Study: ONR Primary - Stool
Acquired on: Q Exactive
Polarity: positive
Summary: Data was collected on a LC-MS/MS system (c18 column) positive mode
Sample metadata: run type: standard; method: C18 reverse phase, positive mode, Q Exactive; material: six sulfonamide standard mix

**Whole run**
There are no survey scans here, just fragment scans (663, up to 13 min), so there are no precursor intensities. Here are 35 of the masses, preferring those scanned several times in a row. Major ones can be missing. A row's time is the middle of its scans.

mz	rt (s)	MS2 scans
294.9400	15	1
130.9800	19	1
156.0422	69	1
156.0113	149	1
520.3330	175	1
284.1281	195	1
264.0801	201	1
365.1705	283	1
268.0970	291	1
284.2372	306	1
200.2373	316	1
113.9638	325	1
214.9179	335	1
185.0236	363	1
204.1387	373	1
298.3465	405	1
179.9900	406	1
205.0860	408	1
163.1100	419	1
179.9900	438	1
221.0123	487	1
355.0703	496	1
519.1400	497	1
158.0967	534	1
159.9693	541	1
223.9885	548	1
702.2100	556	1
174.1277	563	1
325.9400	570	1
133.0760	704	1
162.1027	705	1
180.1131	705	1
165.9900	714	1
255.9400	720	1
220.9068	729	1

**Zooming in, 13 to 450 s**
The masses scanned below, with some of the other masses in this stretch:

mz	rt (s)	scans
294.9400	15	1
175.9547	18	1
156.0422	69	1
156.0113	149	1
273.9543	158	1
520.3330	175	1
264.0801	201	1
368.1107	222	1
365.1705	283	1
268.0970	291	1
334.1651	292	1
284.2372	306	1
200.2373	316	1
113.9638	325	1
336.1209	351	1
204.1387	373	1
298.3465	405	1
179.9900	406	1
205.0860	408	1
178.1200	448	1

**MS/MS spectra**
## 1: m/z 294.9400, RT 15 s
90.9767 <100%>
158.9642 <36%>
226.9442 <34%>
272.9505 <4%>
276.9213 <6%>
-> Reads as salt cluster ion.

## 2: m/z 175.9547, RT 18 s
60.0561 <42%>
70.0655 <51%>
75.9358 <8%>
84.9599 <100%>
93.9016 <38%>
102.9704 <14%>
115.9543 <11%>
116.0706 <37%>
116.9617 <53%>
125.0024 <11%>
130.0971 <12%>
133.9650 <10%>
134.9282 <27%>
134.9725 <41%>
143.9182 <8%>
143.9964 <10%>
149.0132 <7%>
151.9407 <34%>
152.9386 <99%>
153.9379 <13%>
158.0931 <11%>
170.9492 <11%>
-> No confident formula. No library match.

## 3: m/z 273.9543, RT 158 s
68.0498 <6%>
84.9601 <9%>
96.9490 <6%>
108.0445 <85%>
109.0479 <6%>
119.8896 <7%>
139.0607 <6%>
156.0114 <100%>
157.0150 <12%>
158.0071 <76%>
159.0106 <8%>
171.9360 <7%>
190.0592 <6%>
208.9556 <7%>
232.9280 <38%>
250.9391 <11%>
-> No confident formula. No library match.

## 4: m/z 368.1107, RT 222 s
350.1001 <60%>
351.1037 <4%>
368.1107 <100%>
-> Best ion formula, uncertain: C18H19NNaO6+.
Peak formulas, by exact mass: 350.1001 C18H17NNaO5+ (loss of H2O); 368.1107 C18H19NNaO6+ precursor

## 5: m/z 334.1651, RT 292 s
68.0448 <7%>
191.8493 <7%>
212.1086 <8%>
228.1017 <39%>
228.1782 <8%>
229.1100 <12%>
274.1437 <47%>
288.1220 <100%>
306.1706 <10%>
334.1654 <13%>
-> Ion C18H24NO5+, likely [M+H]+ of C18H23NO5; structure open.
Peak formulas, by exact mass: 228.1017 C14H14NO2+ (loss of C4H10O3); 229.1100 C14H15NO2+•; 274.1437 C16H20NO3+ (loss of C2H4O2); 288.1220 C16H18NO4+ (loss of C2H6O); 306.1706 C17H24NO4+ (loss of CO); 334.1654 C18H24NO5+ precursor

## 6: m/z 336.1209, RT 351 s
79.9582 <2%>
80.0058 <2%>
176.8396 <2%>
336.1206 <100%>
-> The ion is C18H19NNaO4+. This ion alone may not settle the call.

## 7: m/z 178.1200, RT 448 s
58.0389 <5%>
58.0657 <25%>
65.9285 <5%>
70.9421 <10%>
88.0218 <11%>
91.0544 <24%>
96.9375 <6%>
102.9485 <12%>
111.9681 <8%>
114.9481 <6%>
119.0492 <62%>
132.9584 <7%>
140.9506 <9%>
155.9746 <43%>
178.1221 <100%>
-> Ion C11H16NO+, likely [M+H]+ of C11H15NO; structure open.
Peak formulas, by exact mass: 58.0657 C3H8N+ (loss of C8H8O); 91.0544 C7H7+ (loss of C4H9NO); 119.0492 C8H7O+ (loss of C3H9N); 178.1221 C11H16NO+ precursor

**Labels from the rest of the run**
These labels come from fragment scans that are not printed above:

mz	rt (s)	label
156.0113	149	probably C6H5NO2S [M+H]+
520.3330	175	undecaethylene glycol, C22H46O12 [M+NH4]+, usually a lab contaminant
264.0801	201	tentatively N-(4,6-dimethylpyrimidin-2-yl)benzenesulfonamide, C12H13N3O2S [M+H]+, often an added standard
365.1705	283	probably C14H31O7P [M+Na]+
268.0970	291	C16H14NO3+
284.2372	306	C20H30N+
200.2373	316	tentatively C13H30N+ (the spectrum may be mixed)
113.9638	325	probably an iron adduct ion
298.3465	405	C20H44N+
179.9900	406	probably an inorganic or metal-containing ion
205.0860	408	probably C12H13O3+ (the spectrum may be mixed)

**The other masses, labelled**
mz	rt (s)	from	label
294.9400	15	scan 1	probably a salt cluster ion
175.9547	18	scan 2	unknown
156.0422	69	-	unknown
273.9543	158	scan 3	unknown
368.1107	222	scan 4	tentatively C18H19NNaO6+
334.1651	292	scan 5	probably C18H23NO5 [M+H]+
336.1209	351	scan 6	probably C18H19NNaO4+
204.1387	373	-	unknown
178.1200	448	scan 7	probably C11H15NO [M+H]+